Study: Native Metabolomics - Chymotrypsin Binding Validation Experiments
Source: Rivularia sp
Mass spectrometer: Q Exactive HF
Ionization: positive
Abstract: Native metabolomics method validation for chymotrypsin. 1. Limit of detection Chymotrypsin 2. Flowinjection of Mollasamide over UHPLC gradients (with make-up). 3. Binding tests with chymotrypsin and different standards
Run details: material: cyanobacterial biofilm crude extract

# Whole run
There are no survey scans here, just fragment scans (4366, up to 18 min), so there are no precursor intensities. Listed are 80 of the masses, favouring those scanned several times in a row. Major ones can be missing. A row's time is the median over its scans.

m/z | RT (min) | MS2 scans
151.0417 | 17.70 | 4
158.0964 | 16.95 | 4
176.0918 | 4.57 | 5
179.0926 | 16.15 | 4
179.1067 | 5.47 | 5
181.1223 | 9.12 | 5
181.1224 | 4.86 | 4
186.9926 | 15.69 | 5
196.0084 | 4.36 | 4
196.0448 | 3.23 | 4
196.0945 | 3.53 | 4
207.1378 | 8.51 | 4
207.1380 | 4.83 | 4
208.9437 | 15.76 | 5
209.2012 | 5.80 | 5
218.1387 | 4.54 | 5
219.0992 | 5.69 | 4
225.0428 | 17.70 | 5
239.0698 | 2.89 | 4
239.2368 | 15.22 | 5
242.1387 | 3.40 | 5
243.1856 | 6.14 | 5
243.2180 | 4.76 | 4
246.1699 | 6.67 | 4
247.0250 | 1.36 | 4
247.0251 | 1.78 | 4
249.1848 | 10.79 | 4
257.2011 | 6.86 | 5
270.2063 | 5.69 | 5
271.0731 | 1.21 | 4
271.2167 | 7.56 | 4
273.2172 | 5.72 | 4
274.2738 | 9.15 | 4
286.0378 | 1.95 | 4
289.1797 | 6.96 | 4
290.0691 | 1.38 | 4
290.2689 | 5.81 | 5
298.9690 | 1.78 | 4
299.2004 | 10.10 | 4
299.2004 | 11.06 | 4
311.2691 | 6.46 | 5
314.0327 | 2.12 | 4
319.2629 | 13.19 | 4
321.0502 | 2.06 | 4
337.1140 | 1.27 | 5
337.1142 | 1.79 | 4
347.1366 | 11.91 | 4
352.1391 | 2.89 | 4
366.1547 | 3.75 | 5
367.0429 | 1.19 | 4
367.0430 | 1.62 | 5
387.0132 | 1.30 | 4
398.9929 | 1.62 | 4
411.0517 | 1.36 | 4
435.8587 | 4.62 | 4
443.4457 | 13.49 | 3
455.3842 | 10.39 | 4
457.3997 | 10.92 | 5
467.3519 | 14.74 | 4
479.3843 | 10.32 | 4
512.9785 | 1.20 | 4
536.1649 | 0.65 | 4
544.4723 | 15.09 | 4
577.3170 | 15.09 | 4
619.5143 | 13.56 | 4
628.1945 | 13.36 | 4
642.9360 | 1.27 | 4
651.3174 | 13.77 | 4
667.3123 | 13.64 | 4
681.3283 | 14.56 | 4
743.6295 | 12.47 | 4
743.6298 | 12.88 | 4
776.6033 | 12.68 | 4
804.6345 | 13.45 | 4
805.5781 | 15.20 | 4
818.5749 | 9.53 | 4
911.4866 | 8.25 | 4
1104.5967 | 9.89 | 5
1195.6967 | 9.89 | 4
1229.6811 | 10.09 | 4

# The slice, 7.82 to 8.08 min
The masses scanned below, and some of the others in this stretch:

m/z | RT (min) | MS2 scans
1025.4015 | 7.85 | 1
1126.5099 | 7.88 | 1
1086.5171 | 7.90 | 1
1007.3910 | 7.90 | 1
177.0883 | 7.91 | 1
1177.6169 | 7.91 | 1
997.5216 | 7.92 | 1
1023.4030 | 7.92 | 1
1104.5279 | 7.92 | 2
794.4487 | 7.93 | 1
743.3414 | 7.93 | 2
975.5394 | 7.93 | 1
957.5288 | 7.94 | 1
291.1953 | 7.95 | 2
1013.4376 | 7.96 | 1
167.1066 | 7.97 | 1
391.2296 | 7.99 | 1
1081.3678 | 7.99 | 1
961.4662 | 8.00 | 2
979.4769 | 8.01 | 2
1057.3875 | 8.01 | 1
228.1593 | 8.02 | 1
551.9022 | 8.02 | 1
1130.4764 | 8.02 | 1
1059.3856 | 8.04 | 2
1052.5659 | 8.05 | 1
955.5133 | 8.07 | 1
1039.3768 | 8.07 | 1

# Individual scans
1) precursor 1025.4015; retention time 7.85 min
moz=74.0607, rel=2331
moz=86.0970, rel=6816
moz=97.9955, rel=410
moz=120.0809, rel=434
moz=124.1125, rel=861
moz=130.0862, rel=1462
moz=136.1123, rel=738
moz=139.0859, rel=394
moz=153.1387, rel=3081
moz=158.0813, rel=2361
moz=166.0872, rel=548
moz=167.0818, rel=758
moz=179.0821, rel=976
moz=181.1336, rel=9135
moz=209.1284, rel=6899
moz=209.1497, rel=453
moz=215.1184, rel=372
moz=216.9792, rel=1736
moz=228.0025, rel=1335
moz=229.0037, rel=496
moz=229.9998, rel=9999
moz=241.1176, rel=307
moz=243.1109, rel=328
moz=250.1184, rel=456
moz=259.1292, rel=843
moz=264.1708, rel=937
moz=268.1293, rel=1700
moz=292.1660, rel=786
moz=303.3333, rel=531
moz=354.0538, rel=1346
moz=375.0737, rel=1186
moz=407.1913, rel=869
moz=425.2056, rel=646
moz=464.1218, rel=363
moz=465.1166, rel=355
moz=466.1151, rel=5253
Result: Low-mass fragments fit 167.0818 C8H11N2O2+, 166.0872 C9H12NO2+, 158.0813 C7H12NO3+, 153.1387 C9H17N2+, 136.1123 C9H14N+, 130.0862 C6H12NO2+, 124.1125 C8H14N+, 86.0970 C5H12N+, 74.0607 C3H8NO+. Commonly read as 86.0970 (leucine or isoleucine immonium), though other structures fit.

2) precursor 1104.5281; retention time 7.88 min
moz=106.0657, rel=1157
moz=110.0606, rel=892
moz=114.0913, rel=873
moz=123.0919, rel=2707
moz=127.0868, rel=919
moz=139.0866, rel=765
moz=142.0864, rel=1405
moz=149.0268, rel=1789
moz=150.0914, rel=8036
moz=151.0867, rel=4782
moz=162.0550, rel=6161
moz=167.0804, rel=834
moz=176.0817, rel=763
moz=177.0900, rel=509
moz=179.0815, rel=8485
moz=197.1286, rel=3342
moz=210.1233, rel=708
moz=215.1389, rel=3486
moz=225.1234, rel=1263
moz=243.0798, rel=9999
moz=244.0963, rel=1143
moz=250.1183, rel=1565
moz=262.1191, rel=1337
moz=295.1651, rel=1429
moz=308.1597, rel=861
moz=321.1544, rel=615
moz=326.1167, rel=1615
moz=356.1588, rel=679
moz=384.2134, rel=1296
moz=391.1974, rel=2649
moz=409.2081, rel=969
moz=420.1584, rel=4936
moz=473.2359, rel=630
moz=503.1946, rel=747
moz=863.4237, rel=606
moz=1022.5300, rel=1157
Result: Low-mass fragments fit 151.0867 C8H11N2O+, 150.0914 C9H12NO+, 142.0864 C7H12NO2+, 139.0866 C7H11N2O+, 127.0868 C6H11N2O+, 123.0919 C7H11N2+, 114.0913 C6H12NO+, 110.0606 C6H8NO+, 106.0657 C7H8N+.

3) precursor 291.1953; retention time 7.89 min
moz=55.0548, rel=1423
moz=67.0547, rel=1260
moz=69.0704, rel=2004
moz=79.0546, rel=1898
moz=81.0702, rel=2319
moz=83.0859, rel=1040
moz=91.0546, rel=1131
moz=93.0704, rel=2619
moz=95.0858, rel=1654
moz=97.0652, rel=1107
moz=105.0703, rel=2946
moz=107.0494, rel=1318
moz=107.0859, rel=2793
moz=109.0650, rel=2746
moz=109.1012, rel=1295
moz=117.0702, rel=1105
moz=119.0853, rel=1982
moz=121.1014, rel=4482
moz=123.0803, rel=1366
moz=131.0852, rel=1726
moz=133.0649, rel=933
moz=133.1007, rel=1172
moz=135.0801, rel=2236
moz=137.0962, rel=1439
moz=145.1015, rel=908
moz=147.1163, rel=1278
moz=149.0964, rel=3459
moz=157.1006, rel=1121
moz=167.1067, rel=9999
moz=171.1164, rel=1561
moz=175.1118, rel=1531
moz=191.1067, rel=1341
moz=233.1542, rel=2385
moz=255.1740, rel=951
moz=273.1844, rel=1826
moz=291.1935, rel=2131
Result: Level 3: related to FA 18:4;O, with -H2 (-2.0157 Da). So [M+H]+ of C18H26O3. The scaffold is a hypothesis.
Peak formulas, by exact mass:
  55.0548: C4H7+
  67.0547: C5H7+
  69.0704: C5H9+
  79.0546: C6H7+
  81.0702: C6H9+
  83.0859: C6H11+
  91.0546: C7H7+
  93.0704: C7H9+
  95.0858: C7H11+
  97.0652: C6H9O+
  105.0703: C8H9+
  107.0494: C7H7O+
  107.0859: C8H11+
  109.0650: C7H9O+
  109.1012: C8H13+
  117.0702: C9H9+
  119.0853: C9H11+
  121.1014: C9H13+
  123.0803: C8H11O+
  131.0852: C10H11+
  133.0649: C9H9O+
  133.1007: C10H13+
  135.0801: C9H11O+
  137.0962: C9H13O+
  145.1015: C11H13+
  147.1163: C11H15+
  149.0964: C10H13O+
  167.1067: C10H15O2+
  171.1164: C13H15+
  175.1118: C12H15O+
  255.1740: C18H23O+ loss of 2 H2O
  291.1935: precursor

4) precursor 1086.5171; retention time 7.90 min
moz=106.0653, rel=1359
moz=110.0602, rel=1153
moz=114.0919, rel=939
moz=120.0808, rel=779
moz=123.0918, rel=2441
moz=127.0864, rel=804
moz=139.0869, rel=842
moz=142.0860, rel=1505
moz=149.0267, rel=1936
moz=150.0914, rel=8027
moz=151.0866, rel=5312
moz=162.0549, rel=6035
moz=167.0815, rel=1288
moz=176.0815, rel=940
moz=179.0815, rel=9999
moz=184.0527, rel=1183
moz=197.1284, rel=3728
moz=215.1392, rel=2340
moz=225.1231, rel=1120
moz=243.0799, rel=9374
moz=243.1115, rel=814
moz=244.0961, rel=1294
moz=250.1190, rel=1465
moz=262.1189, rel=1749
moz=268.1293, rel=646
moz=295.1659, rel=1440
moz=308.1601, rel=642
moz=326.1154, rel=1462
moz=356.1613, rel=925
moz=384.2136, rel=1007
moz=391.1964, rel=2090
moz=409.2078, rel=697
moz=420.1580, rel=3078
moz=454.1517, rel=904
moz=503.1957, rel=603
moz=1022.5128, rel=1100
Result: Low-mass fragments fit 167.0815 C8H11N2O2+, 151.0866 C8H11N2O+, 150.0914 C9H12NO+, 139.0869 C7H11N2O+, 127.0864 C6H11N2O+, 123.0918 C7H11N2+, 120.0808 C8H10N+, 114.0919 C6H12NO+, 110.0602 C6H8NO+, 106.0653 C7H8N+.

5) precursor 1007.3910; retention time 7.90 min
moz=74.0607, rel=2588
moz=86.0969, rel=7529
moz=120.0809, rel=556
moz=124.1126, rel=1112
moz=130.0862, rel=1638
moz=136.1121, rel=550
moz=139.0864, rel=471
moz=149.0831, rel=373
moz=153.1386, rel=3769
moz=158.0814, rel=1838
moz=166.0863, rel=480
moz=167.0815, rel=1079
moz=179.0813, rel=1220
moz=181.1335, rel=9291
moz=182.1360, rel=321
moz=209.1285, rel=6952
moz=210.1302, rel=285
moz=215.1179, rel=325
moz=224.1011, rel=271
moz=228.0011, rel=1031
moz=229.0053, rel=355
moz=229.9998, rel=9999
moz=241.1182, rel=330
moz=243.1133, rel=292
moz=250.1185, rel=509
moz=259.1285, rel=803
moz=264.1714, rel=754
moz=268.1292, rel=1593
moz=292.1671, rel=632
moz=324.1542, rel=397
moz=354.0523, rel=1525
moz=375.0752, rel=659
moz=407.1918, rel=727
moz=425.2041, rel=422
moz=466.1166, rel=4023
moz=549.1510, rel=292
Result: Low-mass fragments fit 167.0815 C8H11N2O2+, 158.0814 C7H12NO3+, 153.1386 C9H17N2+, 136.1121 C9H14N+, 130.0862 C6H12NO2+, 124.1126 C8H14N+, 120.0809 C8H10N+, 86.0969 C5H12N+, 74.0607 C3H8NO+. Commonly read as 86.0969 (leucine or isoleucine immonium), though other structures fit.

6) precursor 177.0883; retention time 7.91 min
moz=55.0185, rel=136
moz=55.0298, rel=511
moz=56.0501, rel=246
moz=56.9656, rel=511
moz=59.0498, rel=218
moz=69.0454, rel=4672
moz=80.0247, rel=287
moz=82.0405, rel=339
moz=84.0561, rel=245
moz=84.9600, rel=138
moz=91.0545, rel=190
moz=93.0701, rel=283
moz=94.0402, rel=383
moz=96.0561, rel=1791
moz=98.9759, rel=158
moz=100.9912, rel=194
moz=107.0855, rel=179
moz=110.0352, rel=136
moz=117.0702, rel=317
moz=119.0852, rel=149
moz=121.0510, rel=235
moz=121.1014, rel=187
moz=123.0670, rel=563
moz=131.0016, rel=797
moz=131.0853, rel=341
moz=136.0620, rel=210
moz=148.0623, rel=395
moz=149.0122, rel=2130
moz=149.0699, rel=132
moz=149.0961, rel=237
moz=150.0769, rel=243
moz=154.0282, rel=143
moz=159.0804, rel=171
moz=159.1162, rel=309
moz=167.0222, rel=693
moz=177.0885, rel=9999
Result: Tentative composition C7H9N6+. (p = 0.81).
Peak formulas, by exact mass:
  55.0298: C2H3N2+
  56.0501: C3H6N+
  69.0454: C3H5N2+
  80.0247: C3H2N3+ loss of C4H7N3
  82.0405: C3H4N3+ loss of C4H5N3
  84.0561: C3H6N3+ loss of C4H3N3
  94.0402: C4H4N3+ loss of C3H5N3
  96.0561: C4H6N3+ loss of C3H3N3
  121.0510: C5H5N4+ loss of C2H4N2
  123.0670: C5H7N4+ loss of C2H2N2
  136.0620: C5H6N5+ loss of C2H3N
  148.0623: C6H6N5+ loss of CH3N
  150.0769: C6H8N5+ loss of HCN
  177.0885: precursor

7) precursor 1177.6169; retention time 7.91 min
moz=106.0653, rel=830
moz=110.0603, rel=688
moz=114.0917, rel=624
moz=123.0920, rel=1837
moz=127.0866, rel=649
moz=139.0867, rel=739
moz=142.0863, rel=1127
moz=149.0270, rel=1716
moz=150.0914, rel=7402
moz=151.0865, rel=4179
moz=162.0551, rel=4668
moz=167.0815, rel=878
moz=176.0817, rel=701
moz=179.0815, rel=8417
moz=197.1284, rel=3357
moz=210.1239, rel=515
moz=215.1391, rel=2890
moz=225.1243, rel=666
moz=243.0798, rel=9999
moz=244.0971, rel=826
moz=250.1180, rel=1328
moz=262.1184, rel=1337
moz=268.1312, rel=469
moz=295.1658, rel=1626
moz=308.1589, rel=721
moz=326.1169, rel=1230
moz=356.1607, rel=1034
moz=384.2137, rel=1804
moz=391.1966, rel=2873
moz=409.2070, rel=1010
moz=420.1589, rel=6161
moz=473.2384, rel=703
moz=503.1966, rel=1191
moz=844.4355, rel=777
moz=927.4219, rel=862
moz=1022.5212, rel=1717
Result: Low-mass fragments fit 167.0815 C8H11N2O2+, 150.0914 C9H12NO+, 142.0863 C7H12NO2+, 139.0867 C7H11N2O+, 127.0866 C6H11N2O+, 123.0920 C7H11N2+, 114.0917 C6H12NO+, 110.0603 C6H8NO+, 106.0653 C7H8N+.

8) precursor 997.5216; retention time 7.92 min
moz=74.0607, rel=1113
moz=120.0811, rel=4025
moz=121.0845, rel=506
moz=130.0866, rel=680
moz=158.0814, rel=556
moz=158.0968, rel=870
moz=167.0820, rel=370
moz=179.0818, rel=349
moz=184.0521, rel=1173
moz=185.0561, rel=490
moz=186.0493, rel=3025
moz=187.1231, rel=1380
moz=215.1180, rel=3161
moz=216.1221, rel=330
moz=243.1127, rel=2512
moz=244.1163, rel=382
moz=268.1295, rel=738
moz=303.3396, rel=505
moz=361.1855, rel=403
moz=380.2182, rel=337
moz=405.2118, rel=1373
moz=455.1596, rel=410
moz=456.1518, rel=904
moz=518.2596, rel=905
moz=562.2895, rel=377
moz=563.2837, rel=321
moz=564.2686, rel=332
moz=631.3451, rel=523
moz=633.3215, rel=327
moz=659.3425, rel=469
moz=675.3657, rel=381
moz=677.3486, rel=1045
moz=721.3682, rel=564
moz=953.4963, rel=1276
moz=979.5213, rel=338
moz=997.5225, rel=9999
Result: Low-mass fragments fit 167.0820 C8H11N2O2+, 158.0968 C11H12N+, 158.0814 C7H12NO3+, 130.0866 C6H12NO2+, 120.0811 C8H10N+, 74.0607 C3H8NO+. Commonly read as 120.0811 (phenylalanine immonium), though other structures fit.

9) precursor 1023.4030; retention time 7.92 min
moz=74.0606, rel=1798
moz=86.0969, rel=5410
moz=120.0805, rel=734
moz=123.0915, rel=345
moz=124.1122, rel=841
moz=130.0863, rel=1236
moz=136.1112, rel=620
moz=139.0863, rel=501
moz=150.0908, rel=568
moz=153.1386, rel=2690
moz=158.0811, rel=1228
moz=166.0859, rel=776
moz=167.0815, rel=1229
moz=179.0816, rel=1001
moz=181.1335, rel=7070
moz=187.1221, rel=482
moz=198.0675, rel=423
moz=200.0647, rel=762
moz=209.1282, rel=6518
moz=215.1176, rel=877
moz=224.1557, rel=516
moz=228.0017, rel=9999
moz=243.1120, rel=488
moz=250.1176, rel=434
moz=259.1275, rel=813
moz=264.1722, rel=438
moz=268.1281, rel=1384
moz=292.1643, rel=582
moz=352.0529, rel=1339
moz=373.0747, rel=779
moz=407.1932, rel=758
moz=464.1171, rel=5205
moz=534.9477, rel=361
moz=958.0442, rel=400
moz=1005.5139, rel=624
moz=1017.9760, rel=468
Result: Low-mass fragments fit 167.0815 C8H11N2O2+, 153.1386 C9H17N2+, 130.0863 C6H12NO2+, 124.1122 C8H14N+, 86.0969 C5H12N+, 74.0606 C3H8NO+. Commonly read as 86.0969 (leucine or isoleucine immonium), though other structures fit.

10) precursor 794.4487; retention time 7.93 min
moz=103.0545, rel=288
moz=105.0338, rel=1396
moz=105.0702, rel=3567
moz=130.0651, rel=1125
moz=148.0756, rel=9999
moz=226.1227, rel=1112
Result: Low-mass fragments fit 148.0756 C9H10NO+, 130.0651 C9H8N+, 105.0702 C8H9+.

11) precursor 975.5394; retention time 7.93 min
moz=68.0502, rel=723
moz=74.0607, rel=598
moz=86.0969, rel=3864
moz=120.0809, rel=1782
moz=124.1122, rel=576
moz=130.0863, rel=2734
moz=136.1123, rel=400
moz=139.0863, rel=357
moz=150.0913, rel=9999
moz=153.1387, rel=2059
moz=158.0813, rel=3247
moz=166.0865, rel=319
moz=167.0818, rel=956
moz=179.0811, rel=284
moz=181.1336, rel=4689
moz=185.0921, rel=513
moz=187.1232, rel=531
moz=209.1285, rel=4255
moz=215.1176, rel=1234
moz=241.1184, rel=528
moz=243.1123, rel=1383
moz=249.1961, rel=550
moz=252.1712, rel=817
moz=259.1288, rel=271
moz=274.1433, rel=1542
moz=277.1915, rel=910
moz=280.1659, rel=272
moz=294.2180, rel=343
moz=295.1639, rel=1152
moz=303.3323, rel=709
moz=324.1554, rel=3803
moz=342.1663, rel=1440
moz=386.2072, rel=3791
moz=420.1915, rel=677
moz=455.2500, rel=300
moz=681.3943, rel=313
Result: Low-mass fragments fit 167.0818 C8H11N2O2+, 158.0813 C7H12NO3+, 153.1387 C9H17N2+, 150.0913 C9H12NO+, 130.0863 C6H12NO2+, 124.1122 C8H14N+, 120.0809 C8H10N+, 86.0969 C5H12N+, 74.0607 C3H8NO+. Commonly read as 120.0809 (phenylalanine immonium), 86.0969 (leucine or isoleucine immonium), though other structures fit.

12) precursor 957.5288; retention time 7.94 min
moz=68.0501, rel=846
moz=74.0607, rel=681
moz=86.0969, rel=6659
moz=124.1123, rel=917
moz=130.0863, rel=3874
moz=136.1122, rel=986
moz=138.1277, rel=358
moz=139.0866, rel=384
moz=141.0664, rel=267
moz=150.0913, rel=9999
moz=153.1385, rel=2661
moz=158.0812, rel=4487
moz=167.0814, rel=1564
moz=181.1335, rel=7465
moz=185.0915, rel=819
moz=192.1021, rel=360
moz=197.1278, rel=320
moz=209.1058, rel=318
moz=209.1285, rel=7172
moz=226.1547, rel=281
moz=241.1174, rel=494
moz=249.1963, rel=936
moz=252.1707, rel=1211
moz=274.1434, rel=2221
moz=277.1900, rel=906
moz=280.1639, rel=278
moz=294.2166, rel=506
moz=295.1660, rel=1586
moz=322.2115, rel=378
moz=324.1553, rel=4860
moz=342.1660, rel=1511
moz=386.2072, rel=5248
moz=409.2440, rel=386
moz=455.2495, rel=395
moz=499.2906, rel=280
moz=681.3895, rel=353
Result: Low-mass fragments fit 158.0812 C7H12NO3+, 150.0913 C9H12NO+, 136.1122 C9H14N+, 130.0863 C6H12NO2+, 124.1123 C8H14N+, 86.0969 C5H12N+, 74.0607 C3H8NO+, 68.0501 C4H6N+. Commonly read as 86.0969 (leucine or isoleucine immonium), though other structures fit.

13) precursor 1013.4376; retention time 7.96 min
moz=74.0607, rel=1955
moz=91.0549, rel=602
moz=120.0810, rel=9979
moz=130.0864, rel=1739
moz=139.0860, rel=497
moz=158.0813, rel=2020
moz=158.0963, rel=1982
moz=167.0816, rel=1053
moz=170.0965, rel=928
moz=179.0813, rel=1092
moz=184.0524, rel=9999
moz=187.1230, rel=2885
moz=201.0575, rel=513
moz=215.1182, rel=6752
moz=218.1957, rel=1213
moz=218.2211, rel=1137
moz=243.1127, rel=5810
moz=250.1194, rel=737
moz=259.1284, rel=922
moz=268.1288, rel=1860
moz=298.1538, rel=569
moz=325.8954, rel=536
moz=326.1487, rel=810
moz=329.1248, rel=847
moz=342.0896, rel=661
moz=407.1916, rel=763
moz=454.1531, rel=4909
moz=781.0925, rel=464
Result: Low-mass fragments fit 170.0965 C12H12N+, 167.0816 C8H11N2O2+, 158.0813 C7H12NO3+, 130.0864 C6H12NO2+, 120.0810 C8H10N+, 91.0549 C7H7+. Commonly read as 120.0810 (phenylalanine immonium), though other structures fit.

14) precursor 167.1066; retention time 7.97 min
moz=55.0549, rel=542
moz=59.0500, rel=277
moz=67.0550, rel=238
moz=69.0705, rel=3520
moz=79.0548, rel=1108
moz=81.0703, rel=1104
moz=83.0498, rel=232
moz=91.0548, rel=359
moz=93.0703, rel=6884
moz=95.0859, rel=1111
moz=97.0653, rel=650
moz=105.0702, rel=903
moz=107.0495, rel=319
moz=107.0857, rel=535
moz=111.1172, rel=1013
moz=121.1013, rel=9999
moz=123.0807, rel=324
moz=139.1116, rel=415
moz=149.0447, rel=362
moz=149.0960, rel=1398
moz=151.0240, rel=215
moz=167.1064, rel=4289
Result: The ion is C10H15O2+. (p = 1.00).
Peak formulas, by exact mass:
  55.0549: C4H7+
  69.0705: C5H9+ loss of C5H6O2
  79.0548: C6H7+ loss of C4H8O2
  81.0703: C6H9+ loss of C4H6O2
  93.0703: C7H9+ loss of C3H6O2
  95.0859: C7H11+ loss of C3H4O2
  97.0653: C6H9O+ loss of C4H6O
  105.0702: C8H9+ loss of C2H6O2
  107.0857: C8H11+ loss of C2H4O2
  111.1172: C8H15+ loss of C2O2
  121.1013: C9H13+ loss of CH2O2
  139.1116: C9H15O+ loss of CO
  149.0960: C10H13O+ loss of H2O
  167.1064: precursor

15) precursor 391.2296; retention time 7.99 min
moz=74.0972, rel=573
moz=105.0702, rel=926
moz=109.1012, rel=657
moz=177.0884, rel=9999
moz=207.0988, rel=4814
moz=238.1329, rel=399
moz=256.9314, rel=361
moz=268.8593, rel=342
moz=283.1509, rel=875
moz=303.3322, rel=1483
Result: C15H30N6O6, seen as [M+H]+; assigned to Hexa(methoxymethyl)melamine, COCN(COC)c1nc(N(COC)COC)nc(N(COC)COC)n1. (p = 0.90). Likely class: Organonitrogen compounds.
Peak formulas, by exact mass:
  74.0972: C4H12N+
  105.0702: C8H9+
  109.1012: C8H13+
Ranked candidates for C15H30N6O6 [M+H]+:
  Hexa(methoxymethyl)melamine, COCN(COC)c1nc(N(COC)COC)nc(N(COC)COC)n1 (90%)
  not listed (10%)

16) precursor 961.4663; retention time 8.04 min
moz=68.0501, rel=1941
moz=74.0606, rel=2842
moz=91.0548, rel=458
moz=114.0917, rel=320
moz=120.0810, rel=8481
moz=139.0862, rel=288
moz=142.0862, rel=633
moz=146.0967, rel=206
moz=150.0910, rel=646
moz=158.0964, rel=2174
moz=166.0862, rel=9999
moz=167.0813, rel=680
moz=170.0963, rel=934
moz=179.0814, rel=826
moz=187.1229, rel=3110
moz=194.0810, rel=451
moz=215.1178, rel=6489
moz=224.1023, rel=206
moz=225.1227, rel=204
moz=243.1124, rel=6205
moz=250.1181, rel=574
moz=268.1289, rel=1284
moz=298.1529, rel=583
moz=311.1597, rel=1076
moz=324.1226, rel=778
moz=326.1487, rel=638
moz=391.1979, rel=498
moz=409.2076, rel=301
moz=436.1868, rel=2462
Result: Low-mass fragments fit 158.0964 C11H12N+, 142.0862 C7H12NO2+, 120.0810 C8H10N+, 74.0606 C3H8NO+, 68.0501 C4H6N+. Commonly read as 120.0810 (phenylalanine immonium), though other structures fit.

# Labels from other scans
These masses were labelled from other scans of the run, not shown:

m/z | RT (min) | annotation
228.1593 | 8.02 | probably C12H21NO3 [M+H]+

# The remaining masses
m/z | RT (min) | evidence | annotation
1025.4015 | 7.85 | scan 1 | not assigned
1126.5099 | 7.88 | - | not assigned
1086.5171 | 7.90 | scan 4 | not assigned
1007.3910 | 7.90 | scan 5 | not assigned
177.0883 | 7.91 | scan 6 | tentatively C7H9N6+
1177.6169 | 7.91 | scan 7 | not assigned
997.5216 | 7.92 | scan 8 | not assigned
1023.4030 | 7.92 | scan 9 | not assigned
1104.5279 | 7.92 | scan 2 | not assigned
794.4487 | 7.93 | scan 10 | not assigned
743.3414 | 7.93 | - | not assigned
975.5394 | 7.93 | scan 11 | not assigned
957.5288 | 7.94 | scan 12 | not assigned
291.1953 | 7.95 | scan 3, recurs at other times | probably C18H26O3 [M+H]+ (perhaps background, or a peak's tail)
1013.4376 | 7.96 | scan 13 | not assigned
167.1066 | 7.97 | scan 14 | C10H15O2+
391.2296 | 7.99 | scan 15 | Hexa(methoxymethyl)melamine, C15H30N6O6 [M+H]+, usually a lab contaminant
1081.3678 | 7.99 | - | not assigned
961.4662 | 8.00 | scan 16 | not assigned
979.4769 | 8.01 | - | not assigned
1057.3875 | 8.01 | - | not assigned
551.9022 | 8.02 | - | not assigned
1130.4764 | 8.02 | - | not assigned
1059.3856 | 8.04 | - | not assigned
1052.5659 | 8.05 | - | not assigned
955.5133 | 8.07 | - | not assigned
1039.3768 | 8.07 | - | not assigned